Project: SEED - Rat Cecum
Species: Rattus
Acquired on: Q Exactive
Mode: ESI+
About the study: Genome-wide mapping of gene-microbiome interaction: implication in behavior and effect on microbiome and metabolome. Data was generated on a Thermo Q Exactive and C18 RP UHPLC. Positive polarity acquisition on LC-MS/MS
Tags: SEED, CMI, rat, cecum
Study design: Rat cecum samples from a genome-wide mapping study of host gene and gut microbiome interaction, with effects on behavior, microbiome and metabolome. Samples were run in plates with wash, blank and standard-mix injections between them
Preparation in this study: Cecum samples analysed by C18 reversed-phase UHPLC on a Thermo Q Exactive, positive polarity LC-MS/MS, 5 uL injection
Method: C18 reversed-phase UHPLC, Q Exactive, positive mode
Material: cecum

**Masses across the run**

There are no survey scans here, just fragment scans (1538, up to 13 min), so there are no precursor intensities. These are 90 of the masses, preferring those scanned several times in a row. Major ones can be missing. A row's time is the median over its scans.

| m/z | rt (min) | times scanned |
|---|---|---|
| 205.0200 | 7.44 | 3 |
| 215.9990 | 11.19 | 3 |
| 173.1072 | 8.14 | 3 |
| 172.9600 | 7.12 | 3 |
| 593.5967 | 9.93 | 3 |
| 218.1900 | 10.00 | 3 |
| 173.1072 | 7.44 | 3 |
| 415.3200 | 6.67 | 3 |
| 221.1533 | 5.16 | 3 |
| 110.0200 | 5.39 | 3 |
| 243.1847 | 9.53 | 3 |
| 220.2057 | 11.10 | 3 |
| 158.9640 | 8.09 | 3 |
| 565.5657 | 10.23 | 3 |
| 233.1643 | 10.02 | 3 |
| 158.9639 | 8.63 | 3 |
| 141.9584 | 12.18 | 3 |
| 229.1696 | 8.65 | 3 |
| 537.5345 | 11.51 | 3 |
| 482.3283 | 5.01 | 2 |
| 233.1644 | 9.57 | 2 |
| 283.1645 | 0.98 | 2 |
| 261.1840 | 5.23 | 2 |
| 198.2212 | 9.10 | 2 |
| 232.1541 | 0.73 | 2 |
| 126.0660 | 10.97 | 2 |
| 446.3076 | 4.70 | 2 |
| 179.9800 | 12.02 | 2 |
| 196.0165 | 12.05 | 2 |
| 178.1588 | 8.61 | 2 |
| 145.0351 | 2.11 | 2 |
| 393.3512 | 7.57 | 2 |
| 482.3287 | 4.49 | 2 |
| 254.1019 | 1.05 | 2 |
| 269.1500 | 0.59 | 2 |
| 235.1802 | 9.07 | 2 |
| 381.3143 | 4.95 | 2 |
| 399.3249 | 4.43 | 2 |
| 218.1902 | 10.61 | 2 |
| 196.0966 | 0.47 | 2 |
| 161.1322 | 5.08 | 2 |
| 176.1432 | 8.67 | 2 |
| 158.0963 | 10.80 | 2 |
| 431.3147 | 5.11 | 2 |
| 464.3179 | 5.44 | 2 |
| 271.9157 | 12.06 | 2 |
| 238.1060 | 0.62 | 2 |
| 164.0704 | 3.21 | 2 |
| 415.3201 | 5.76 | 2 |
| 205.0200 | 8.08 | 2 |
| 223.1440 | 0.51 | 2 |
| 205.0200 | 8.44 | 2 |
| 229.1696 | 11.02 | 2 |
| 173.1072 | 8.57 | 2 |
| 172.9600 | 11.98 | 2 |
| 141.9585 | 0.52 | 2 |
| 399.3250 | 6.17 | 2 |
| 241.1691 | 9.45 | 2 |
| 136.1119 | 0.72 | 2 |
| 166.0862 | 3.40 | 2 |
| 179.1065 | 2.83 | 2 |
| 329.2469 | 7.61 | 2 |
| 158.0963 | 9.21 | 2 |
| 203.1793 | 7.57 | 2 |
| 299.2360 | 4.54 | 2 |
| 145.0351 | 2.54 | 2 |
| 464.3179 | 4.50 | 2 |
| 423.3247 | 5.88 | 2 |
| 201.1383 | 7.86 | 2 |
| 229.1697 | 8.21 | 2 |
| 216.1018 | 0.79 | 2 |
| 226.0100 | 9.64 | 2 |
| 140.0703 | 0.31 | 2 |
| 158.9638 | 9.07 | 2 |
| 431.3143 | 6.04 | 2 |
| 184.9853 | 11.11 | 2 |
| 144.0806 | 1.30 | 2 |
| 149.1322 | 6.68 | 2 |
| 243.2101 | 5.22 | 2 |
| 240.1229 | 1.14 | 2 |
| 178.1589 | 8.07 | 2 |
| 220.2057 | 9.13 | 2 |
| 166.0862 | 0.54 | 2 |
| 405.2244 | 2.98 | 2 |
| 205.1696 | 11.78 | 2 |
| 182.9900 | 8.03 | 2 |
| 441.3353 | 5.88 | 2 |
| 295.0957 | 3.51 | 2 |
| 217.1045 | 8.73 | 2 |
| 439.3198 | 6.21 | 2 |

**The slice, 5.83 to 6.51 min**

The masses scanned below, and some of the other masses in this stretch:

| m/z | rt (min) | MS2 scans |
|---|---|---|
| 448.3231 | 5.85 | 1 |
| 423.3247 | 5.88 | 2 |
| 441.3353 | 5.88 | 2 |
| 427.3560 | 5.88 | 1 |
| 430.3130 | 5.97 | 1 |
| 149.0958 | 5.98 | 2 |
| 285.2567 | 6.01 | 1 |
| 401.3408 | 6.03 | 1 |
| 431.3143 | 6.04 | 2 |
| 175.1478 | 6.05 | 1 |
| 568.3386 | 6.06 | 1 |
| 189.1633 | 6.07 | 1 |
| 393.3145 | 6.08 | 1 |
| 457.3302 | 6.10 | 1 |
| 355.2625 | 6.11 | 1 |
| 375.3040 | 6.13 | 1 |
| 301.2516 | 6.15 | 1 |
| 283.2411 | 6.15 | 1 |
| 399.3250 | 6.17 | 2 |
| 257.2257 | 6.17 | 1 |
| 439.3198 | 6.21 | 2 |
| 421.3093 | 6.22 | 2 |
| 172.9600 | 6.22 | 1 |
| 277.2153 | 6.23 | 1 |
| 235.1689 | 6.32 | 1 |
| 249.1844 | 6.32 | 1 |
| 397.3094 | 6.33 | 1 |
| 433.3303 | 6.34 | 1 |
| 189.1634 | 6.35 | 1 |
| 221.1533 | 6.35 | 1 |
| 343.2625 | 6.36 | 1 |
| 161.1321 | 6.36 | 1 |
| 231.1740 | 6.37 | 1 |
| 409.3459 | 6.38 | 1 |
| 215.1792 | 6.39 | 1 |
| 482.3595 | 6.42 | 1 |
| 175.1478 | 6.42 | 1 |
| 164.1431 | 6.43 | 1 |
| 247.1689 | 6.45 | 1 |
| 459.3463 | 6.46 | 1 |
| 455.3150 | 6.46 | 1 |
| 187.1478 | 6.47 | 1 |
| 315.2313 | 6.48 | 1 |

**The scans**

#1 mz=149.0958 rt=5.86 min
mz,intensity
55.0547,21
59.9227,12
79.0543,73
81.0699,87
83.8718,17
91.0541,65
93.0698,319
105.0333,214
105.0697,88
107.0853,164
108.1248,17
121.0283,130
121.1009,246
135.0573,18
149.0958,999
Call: The ion is C10H13O+.
Fragment ions: 55.0547 = C4H7+ (loss of C6H6O); 79.0543 = C6H7+ (loss of C4H6O); 81.0699 = C6H9+ (loss of C4H4O); 91.0541 = C7H7+ (loss of C3H6O); 93.0698 = C7H9+ (loss of C3H4O); 105.0333 = C7H5O+ (loss of C3H8); 105.0697 = C8H9+ (loss of C2H4O); 107.0853 = C8H11+ (loss of C2H2O); 121.1009 = C9H13+ (loss of CO); 149.0958 = C10H13O+ (precursor)

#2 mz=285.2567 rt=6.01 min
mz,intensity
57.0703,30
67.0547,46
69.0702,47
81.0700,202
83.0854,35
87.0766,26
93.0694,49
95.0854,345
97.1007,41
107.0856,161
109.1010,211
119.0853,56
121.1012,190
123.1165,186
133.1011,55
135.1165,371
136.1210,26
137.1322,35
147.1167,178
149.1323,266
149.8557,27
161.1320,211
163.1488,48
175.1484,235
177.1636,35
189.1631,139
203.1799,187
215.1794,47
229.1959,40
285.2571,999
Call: The ion is C21H33+. Class: Steroids and steroid derivatives.
Fragment ions: 57.0703 = C4H9+; 67.0547 = C5H7+; 69.0702 = C5H9+; 81.0700 = C6H9+; 83.0854 = C6H11+; 93.0694 = C7H9+; 95.0854 = C7H11+; 97.1007 = C7H13+; 107.0856 = C8H11+; 109.1010 = C8H13+; 119.0853 = C9H11+; 121.1012 = C9H13+; 123.1165 = C9H15+; 133.1011 = C10H13+; 135.1165 = C10H15+; 137.1322 = C10H17+; 147.1167 = C11H15+; 149.1323 = C11H17+; 161.1320 = C12H17+; 163.1488 = C12H19+; 175.1484 = C13H19+; 177.1636 = C13H21+; 189.1631 = C14H21+ (loss of C7H12); 203.1799 = C15H23+ (loss of C6H10); 215.1794 = C16H23+ (loss of C5H10); 285.2571 = C21H33+ (precursor)
Chance of each structure: pregnanediol, CC(O)C1CCC2C3CCC4CC(O)CCC4(C)C3CCC12C as [M+H-2H2O]+: 46%; 5alpha-pregnene-3beta-ol, C=CC1CCC2C3CCC4CC(O)CCC4(C)C3CCC12C as [M+H-H2O]+: 4%; other: 50%

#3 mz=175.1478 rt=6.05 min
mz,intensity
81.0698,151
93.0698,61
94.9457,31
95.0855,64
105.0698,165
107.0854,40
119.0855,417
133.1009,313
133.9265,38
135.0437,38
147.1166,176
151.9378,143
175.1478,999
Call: The ion is C13H19+.
Fragment ions: 81.0698 = C6H9+ (loss of C7H10); 93.0698 = C7H9+ (loss of C6H10); 95.0855 = C7H11+ (loss of C6H8); 105.0698 = C8H9+ (loss of C5H10); 107.0854 = C8H11+ (loss of C5H8); 119.0855 = C9H11+ (loss of C4H8); 133.1009 = C10H13+ (loss of C3H6); 147.1166 = C11H15+ (loss of C2H4); 175.1478 = C13H19+ (precursor)

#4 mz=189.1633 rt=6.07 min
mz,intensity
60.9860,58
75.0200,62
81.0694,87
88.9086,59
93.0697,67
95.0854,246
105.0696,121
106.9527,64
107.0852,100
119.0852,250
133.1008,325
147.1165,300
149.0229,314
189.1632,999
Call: The ion is C14H21+.
Fragment ions: 81.0694 = C6H9+; 93.0697 = C7H9+ (loss of C7H12); 95.0854 = C7H11+ (loss of C7H10); 105.0696 = C8H9+ (loss of C6H12); 107.0852 = C8H11+ (loss of C6H10); 119.0852 = C9H11+ (loss of C5H10); 133.1008 = C10H13+ (loss of C4H8); 147.1165 = C11H15+ (loss of C3H6); 189.1632 = C14H21+ (precursor)

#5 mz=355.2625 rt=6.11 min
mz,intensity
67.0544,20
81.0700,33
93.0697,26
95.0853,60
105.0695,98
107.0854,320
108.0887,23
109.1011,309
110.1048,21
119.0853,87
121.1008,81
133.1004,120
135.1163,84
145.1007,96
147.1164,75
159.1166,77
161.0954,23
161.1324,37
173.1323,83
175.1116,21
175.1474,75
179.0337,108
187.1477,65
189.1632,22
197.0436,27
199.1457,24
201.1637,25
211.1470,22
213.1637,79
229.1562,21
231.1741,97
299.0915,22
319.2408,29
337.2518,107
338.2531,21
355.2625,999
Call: The ion is C24H35O2+. May be an in-source fragment.
Fragment ions: 67.0544 = C5H7+; 81.0700 = C6H9+; 93.0697 = C7H9+; 95.0853 = C7H11+; 105.0695 = C8H9+; 107.0854 = C8H11+; 109.1011 = C8H13+; 119.0853 = C9H11+; 121.1008 = C9H13+; 133.1004 = C10H13+; 135.1163 = C10H15+; 145.1007 = C11H13+; 147.1164 = C11H15+; 159.1166 = C12H15+; 161.0954 = C11H13O+; 161.1324 = C12H17+; 173.1323 = C13H17+; 175.1116 = C12H15O+; 175.1474 = C13H19+; 187.1477 = C14H19+; 189.1632 = C14H21+; 201.1637 = C15H21+; 211.1470 = C16H19+; 213.1637 = C16H21+; 231.1741 = C16H23O+; 319.2408 = C24H31+ (loss of 2 H2O); 337.2518 = C24H33O+ (loss of H2O); 355.2625 = C24H35O2+ (precursor)

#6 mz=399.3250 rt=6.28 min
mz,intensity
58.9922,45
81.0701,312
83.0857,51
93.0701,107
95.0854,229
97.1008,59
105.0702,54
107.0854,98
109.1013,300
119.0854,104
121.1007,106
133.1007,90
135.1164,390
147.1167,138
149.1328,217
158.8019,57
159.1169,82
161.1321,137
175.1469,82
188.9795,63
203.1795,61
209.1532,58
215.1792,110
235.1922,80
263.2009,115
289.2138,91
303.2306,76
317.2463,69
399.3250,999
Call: Likely formula C27H46O4 ([M+H-2H2O]+, ion C27H43O2+). Class: Steroids and steroid derivatives.
Fragment ions: 81.0701 = C6H9+; 83.0857 = C6H11+; 93.0701 = C7H9+; 95.0854 = C7H11+; 97.1008 = C7H13+; 105.0702 = C8H9+; 107.0854 = C8H11+; 109.1013 = C8H13+; 119.0854 = C9H11+; 121.1007 = C9H13+; 133.1007 = C10H13+; 135.1164 = C10H15+; 147.1167 = C11H15+; 149.1328 = C11H17+; 159.1169 = C12H15+; 161.1321 = C12H17+; 175.1469 = C13H19+; 203.1795 = C15H23+; 209.1532 = C13H21O2+; 215.1792 = C16H23+; 263.2009 = C17H27O2+; 303.2306 = C20H31O2+ (loss of C7H12); 317.2463 = C21H33O2+ (loss of C6H10); 399.3250 = C27H43O2+ (precursor)
Chance of each structure: 3beta,7beta-Dihydroxy-5beta-cholestan-26-oic acid, CC(CCCC(C)C1CCC2C3C(O)CC4CC(O)CCC4(C)C3CCC12C)C(=O)O as [M+H-2H2O]+: 20%; 3-hydroxy-5-cholestenoic acid, CC(CCCC(C)C1CCC2C3CC=C4CC(O)CCC4(C)C3CCC12C)C(=O)O as [M+H-H2O]+: 20%; other: 60%

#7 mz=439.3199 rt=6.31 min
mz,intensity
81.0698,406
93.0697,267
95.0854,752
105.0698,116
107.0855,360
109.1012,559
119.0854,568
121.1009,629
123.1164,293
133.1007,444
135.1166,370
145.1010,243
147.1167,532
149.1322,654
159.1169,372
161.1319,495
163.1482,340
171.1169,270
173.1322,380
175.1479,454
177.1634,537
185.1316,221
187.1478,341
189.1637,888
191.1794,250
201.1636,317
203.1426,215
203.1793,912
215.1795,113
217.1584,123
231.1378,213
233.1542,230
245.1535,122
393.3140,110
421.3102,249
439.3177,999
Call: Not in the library, but it fragments like 3-Hydroxy-11-ursen-28,13-olide (CC1CCC23CCC4(C)C5(C)CCC6C(C)(C)C(O)CCC6(C)C5C=CC4(OC2=O)C3C1C) offset by -16.0313 = -CH4. Formula C29H42O3, [M+H]+. The formula is firmer than the structure.
Fragment ions: 81.0698 = C6H9+; 93.0697 = C7H9+; 95.0854 = C7H11+; 105.0698 = C8H9+; 107.0855 = C8H11+; 109.1012 = C8H13+; 119.0854 = C9H11+; 121.1009 = C9H13+; 123.1164 = C9H15+; 133.1007 = C10H13+; 135.1166 = C10H15+; 145.1010 = C11H13+; 147.1167 = C11H15+; 149.1322 = C11H17+; 159.1169 = C12H15+; 161.1319 = C12H17+; 163.1482 = C12H19+; 171.1169 = C13H15+; 173.1322 = C13H17+; 175.1479 = C13H19+; 177.1634 = C13H21+; 185.1316 = C14H17+; 187.1478 = C14H19+; 189.1637 = C14H21+; 191.1794 = C14H23+; 201.1636 = C15H21+; 203.1793 = C15H23+; 215.1795 = C16H23+; 231.1378 = C15H19O2+; 393.3140 = C28H41O+ (loss of CH2O2); 421.3102 = C29H41O2+ (loss of H2O); 439.3177 = C29H43O3+ (precursor)

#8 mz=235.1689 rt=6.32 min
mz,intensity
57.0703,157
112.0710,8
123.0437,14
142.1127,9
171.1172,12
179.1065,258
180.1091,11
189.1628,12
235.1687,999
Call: The ion is C15H23O2+.
Fragment ions: 57.0703 = C4H9+; 123.0437 = C7H7O2+; 171.1172 = C13H15+; 179.1065 = C11H15O2+ (loss of C4H8); 189.1628 = C14H21+ (loss of CH2O2); 235.1687 = C15H23O2+ (precursor)

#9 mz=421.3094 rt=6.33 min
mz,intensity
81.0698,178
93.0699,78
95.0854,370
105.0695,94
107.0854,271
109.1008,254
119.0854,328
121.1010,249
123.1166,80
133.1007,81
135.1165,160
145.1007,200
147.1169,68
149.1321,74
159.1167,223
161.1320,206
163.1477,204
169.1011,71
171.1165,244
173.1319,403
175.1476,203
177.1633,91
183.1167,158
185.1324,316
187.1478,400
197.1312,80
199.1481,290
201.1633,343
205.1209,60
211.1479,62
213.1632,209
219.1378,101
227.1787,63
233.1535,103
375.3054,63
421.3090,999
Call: Elutes with scan 7, and the two masses fit one molecule, C29H42O3, as [M+H]+ there and [M+H-H2O]+ here. The ion is then C29H41O2+.
Fragment ions: 81.0698 = C6H9+; 93.0699 = C7H9+; 95.0854 = C7H11+; 105.0695 = C8H9+; 107.0854 = C8H11+; 109.1008 = C8H13+; 119.0854 = C9H11+; 121.1010 = C9H13+; 123.1166 = C9H15+; 133.1007 = C10H13+; 135.1165 = C10H15+; 145.1007 = C11H13+; 147.1169 = C11H15+; 149.1321 = C11H17+; 159.1167 = C12H15+; 161.1320 = C12H17+; 163.1477 = C12H19+; 169.1011 = C13H13+; 171.1165 = C13H15+; 173.1319 = C13H17+; 175.1476 = C13H19+; 177.1633 = C13H21+; 183.1167 = C14H15+; 185.1324 = C14H17+; 187.1478 = C14H19+; 197.1312 = C15H17+; 199.1481 = C15H19+; 201.1633 = C15H21+; 211.1479 = C16H19+; 213.1632 = C16H21+; 219.1378 = C14H19O2+; 227.1787 = C17H23+; 233.1535 = C15H21O2+; 375.3054 = C28H39+ (loss of CH2O2); 421.3090 = C29H41O2+ (precursor)

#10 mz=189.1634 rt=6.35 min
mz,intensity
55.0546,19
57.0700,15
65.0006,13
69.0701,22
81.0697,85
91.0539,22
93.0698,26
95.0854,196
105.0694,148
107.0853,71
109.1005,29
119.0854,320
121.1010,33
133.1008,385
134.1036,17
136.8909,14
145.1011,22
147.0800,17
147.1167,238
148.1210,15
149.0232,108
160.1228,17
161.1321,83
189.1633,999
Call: The ion is C14H21+.
Fragment ions: 55.0546 = C4H7+; 69.0701 = C5H9+; 81.0697 = C6H9+; 91.0539 = C7H7+ (loss of C7H14); 93.0698 = C7H9+ (loss of C7H12); 95.0854 = C7H11+ (loss of C7H10); 105.0694 = C8H9+ (loss of C6H12); 107.0853 = C8H11+ (loss of C6H10); 109.1005 = C8H13+ (loss of C6H8); 119.0854 = C9H11+ (loss of C5H10); 121.1010 = C9H13+ (loss of C5H8); 133.1008 = C10H13+ (loss of C4H8); 145.1011 = C11H13+ (loss of C3H8); 147.1167 = C11H15+ (loss of C3H6); 161.1321 = C12H17+ (loss of C2H4); 189.1633 = C14H21+ (precursor)

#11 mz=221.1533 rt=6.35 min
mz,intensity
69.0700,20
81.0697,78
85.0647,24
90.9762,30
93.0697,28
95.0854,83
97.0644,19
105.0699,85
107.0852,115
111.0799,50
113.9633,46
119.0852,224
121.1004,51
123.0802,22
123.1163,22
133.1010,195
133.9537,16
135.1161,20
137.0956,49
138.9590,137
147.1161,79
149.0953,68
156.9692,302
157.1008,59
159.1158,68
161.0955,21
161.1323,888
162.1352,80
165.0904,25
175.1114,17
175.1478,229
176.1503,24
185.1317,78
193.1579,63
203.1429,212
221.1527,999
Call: The ion is C14H21O2+.
Fragment ions: 81.0697 = C6H9+; 95.0854 = C7H11+; 105.0699 = C8H9+; 107.0852 = C8H11+; 111.0799 = C7H11O+; 119.0852 = C9H11+; 121.1004 = C9H13+; 133.1010 = C10H13+ (loss of C4H8O2); 137.0956 = C9H13O+ (loss of C5H8O); 147.1161 = C11H15+ (loss of C3H6O2); 149.0953 = C10H13O+ (loss of C4H8O); 157.1008 = C12H13+; 159.1158 = C12H15+ (loss of C2H6O2); 161.1323 = C12H17+ (loss of C2H4O2); 175.1478 = C13H19+ (loss of CH2O2); 185.1317 = C14H17+ (loss of 2 H2O); 193.1579 = C13H21O+ (loss of CO); 203.1429 = C14H19O+ (loss of H2O); 221.1527 = C14H21O2+ (precursor)

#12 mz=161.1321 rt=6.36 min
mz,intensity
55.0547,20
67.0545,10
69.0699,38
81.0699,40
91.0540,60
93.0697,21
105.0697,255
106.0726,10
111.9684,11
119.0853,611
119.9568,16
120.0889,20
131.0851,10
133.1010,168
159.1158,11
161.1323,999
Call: The ion is C12H17+.
Fragment ions: 69.0699 = C5H9+ (loss of C7H8); 81.0699 = C6H9+ (loss of C6H8); 91.0540 = C7H7+ (loss of C5H10); 105.0697 = C8H9+ (loss of C4H8); 119.0853 = C9H11+ (loss of C3H6); 133.1010 = C10H13+ (loss of C2H4); 161.1323 = C12H17+ (precursor)

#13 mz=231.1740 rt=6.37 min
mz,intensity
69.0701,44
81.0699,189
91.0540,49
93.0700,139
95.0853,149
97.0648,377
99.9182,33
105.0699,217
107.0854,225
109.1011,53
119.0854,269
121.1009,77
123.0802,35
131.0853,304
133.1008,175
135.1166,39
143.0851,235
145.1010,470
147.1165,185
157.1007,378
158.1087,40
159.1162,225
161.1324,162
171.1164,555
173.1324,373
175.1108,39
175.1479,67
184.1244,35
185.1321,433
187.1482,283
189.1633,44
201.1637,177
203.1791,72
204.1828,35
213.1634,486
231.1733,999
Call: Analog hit: 5-hydroxyculmorin | CC1(C)C(O)CCC2(C)C3C(O)CC2(C)C(O)C31 | [M+H-2H2O]+ | delta +12.0000 | +C. That gives C16H23O+. Treat the relationship as a lead only.
Fragment ions: 69.0701 = C5H9+; 81.0699 = C6H9+; 91.0540 = C7H7+; 93.0700 = C7H9+; 95.0853 = C7H11+; 97.0648 = C6H9O+; 105.0699 = C8H9+; 107.0854 = C8H11+; 109.1011 = C8H13+; 119.0854 = C9H11+; 121.1009 = C9H13+; 123.0802 = C8H11O+; 131.0853 = C10H11+; 133.1008 = C10H13+ (loss of C6H10O); 135.1166 = C10H15+ (loss of C6H8O); 143.0851 = C11H11+ (loss of C5H12O); 145.1010 = C11H13+ (loss of C5H10O); 147.1165 = C11H15+ (loss of C5H8O); 157.1007 = C12H13+ (loss of C4H10O); 159.1162 = C12H15+ (loss of C4H8O); 161.1324 = C12H17+ (loss of C4H6O); 171.1164 = C13H15+ (loss of C3H8O); 173.1324 = C13H17+ (loss of C3H6O); 175.1108 = C12H15O+ (loss of C4H8); 175.1479 = C13H19+ (loss of C3H4O); 185.1321 = C14H17+ (loss of C2H6O); 187.1482 = C14H19+ (loss of C2H4O); 189.1633 = C14H21+ (loss of C2H2O); 201.1637 = C15H21+ (loss of CH2O); 203.1791 = C15H23+ (loss of CO); 213.1634 = C16H21+ (loss of H2O); 231.1733 = C16H23O+ (precursor)

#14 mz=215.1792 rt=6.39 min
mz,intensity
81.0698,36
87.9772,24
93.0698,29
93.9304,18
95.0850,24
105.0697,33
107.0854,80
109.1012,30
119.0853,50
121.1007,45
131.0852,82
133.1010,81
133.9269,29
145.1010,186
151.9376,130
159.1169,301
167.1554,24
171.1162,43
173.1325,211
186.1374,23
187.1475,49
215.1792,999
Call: The ion is C16H23+.
Fragment ions: 81.0698 = C6H9+; 93.0698 = C7H9+; 95.0850 = C7H11+; 105.0697 = C8H9+; 107.0854 = C8H11+; 109.1012 = C8H13+; 119.0853 = C9H11+ (loss of C7H12); 121.1007 = C9H13+ (loss of C7H10); 131.0852 = C10H11+ (loss of C6H12); 133.1010 = C10H13+ (loss of C6H10); 145.1010 = C11H13+ (loss of C5H10); 159.1169 = C12H15+ (loss of C4H8); 171.1162 = C13H15+ (loss of C3H8); 173.1325 = C13H17+ (loss of C3H6); 187.1475 = C14H19+ (loss of C2H4); 215.1792 = C16H23+ (precursor)

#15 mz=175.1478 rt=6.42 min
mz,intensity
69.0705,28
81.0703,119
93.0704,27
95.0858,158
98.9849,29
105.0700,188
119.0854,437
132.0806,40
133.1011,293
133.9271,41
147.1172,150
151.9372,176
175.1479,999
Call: The ion is C13H19+.
Fragment ions: 69.0705 = C5H9+; 81.0703 = C6H9+ (loss of C7H10); 93.0704 = C7H9+ (loss of C6H10); 95.0858 = C7H11+ (loss of C6H8); 105.0700 = C8H9+ (loss of C5H10); 119.0854 = C9H11+ (loss of C4H8); 133.1011 = C10H13+ (loss of C3H6); 147.1172 = C11H15+ (loss of C2H4); 175.1479 = C13H19+ (precursor)

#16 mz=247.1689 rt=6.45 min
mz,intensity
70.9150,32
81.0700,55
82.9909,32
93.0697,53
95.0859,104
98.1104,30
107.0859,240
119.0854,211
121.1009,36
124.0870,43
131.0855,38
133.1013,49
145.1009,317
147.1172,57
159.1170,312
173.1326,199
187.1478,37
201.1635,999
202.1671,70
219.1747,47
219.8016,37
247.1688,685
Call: The ion is C16H23O2+.
Fragment ions: 81.0700 = C6H9+; 93.0697 = C7H9+; 95.0859 = C7H11+; 107.0859 = C8H11+; 119.0854 = C9H11+; 133.1013 = C10H13+; 145.1009 = C11H13+; 147.1172 = C11H15+; 159.1170 = C12H15+ (loss of C4H8O2); 173.1326 = C13H17+ (loss of C3H6O2); 201.1635 = C15H21+ (loss of CH2O2); 219.1747 = C15H23O+ (loss of CO); 247.1688 = C16H23O2+ (precursor)

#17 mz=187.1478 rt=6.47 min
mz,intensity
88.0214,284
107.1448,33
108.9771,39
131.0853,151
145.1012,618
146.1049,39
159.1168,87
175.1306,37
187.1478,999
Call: The ion is C14H19+.
Fragment ions: 131.0853 = C10H11+ (loss of C4H8); 145.1012 = C11H13+ (loss of C3H6); 159.1168 = C12H15+ (loss of C2H4); 187.1478 = C14H19+ (precursor)

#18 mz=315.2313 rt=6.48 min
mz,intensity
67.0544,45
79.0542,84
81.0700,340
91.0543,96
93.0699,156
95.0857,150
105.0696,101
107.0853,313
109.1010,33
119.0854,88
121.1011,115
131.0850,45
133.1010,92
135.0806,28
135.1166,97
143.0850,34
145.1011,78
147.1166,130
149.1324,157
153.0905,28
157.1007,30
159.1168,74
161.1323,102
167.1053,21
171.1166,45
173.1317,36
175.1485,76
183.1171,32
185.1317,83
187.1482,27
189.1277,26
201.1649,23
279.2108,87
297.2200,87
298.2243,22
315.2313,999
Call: The ion is C21H31O2+.
Fragment ions: 67.0544 = C5H7+; 79.0542 = C6H7+; 81.0700 = C6H9+; 91.0543 = C7H7+; 93.0699 = C7H9+; 95.0857 = C7H11+; 105.0696 = C8H9+; 107.0853 = C8H11+; 109.1010 = C8H13+; 119.0854 = C9H11+; 121.1011 = C9H13+; 131.0850 = C10H11+; 133.1010 = C10H13+; 135.0806 = C9H11O+; 135.1166 = C10H15+; 143.0850 = C11H11+; 145.1011 = C11H13+; 147.1166 = C11H15+; 149.1324 = C11H17+; 153.0905 = C9H13O2+; 157.1007 = C12H13+; 159.1168 = C12H15+; 161.1323 = C12H17+; 171.1166 = C13H15+; 173.1317 = C13H17+; 175.1485 = C13H19+; 183.1171 = C14H15+; 185.1317 = C14H17+; 187.1482 = C14H19+; 189.1277 = C13H17O+; 279.2108 = C21H27+ (loss of 2 H2O); 297.2200 = C21H29O+ (loss of H2O); 315.2313 = C21H31O2+ (precursor)

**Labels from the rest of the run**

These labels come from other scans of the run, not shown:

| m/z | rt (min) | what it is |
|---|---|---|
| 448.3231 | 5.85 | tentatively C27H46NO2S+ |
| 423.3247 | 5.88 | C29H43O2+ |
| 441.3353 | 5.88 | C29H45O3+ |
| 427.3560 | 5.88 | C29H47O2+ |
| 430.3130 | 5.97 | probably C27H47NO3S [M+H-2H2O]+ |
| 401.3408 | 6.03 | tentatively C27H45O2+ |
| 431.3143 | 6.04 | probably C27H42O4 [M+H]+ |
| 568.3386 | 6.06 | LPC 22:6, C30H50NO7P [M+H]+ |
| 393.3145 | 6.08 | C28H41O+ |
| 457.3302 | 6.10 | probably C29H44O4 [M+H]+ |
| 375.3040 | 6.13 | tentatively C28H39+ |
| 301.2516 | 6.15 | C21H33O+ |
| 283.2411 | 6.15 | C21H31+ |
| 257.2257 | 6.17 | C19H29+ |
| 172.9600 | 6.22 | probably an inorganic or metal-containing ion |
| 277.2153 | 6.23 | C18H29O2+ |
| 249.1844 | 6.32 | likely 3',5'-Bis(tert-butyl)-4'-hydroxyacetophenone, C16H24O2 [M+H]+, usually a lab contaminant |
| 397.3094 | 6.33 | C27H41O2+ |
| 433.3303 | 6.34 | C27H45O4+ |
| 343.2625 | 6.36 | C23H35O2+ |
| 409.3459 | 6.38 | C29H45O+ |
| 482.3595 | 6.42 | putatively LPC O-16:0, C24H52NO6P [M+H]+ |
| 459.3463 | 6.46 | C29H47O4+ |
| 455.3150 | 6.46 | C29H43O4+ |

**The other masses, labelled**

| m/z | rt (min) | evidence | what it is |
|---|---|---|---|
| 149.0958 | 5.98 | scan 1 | C10H13O+ |
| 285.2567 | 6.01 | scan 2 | C21H33+ |
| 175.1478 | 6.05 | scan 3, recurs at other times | C13H19+ (perhaps background, or a peak's tail) |
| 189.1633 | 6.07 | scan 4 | C14H21+ |
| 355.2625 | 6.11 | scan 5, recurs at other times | C24H35O2+ (perhaps background, or a peak's tail) |
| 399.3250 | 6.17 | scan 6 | probably C27H46O4 [M+H-2H2O]+ |
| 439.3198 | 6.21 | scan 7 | probably C29H42O3 [M+H]+ |
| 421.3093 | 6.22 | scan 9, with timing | probably [M+H-H2O]+ of the molecule that gives 439.3198 (C29H42O3) |
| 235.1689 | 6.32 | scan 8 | C15H23O2+ |
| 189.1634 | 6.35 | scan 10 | C14H21+ |
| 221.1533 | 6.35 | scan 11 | C14H21O2+ |
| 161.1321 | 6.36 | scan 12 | C12H17+ |
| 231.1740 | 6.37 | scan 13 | C16H23O+ |
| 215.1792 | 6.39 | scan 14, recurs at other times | C16H23+ (perhaps background, or a peak's tail) |
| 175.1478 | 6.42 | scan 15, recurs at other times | C13H19+ (perhaps background, or a peak's tail) |
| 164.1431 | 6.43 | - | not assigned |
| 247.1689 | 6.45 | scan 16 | C16H23O2+ |
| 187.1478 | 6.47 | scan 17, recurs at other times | C14H19+ (perhaps background, or a peak's tail) |
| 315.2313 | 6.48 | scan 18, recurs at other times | C21H31O2+ (perhaps background, or a peak's tail) |

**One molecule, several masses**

- At 6.21 min, 2 masses probably come from one molecule, C29H42O3: 439.3198 [M+H]+ and 421.3093 [M+H-H2O]+.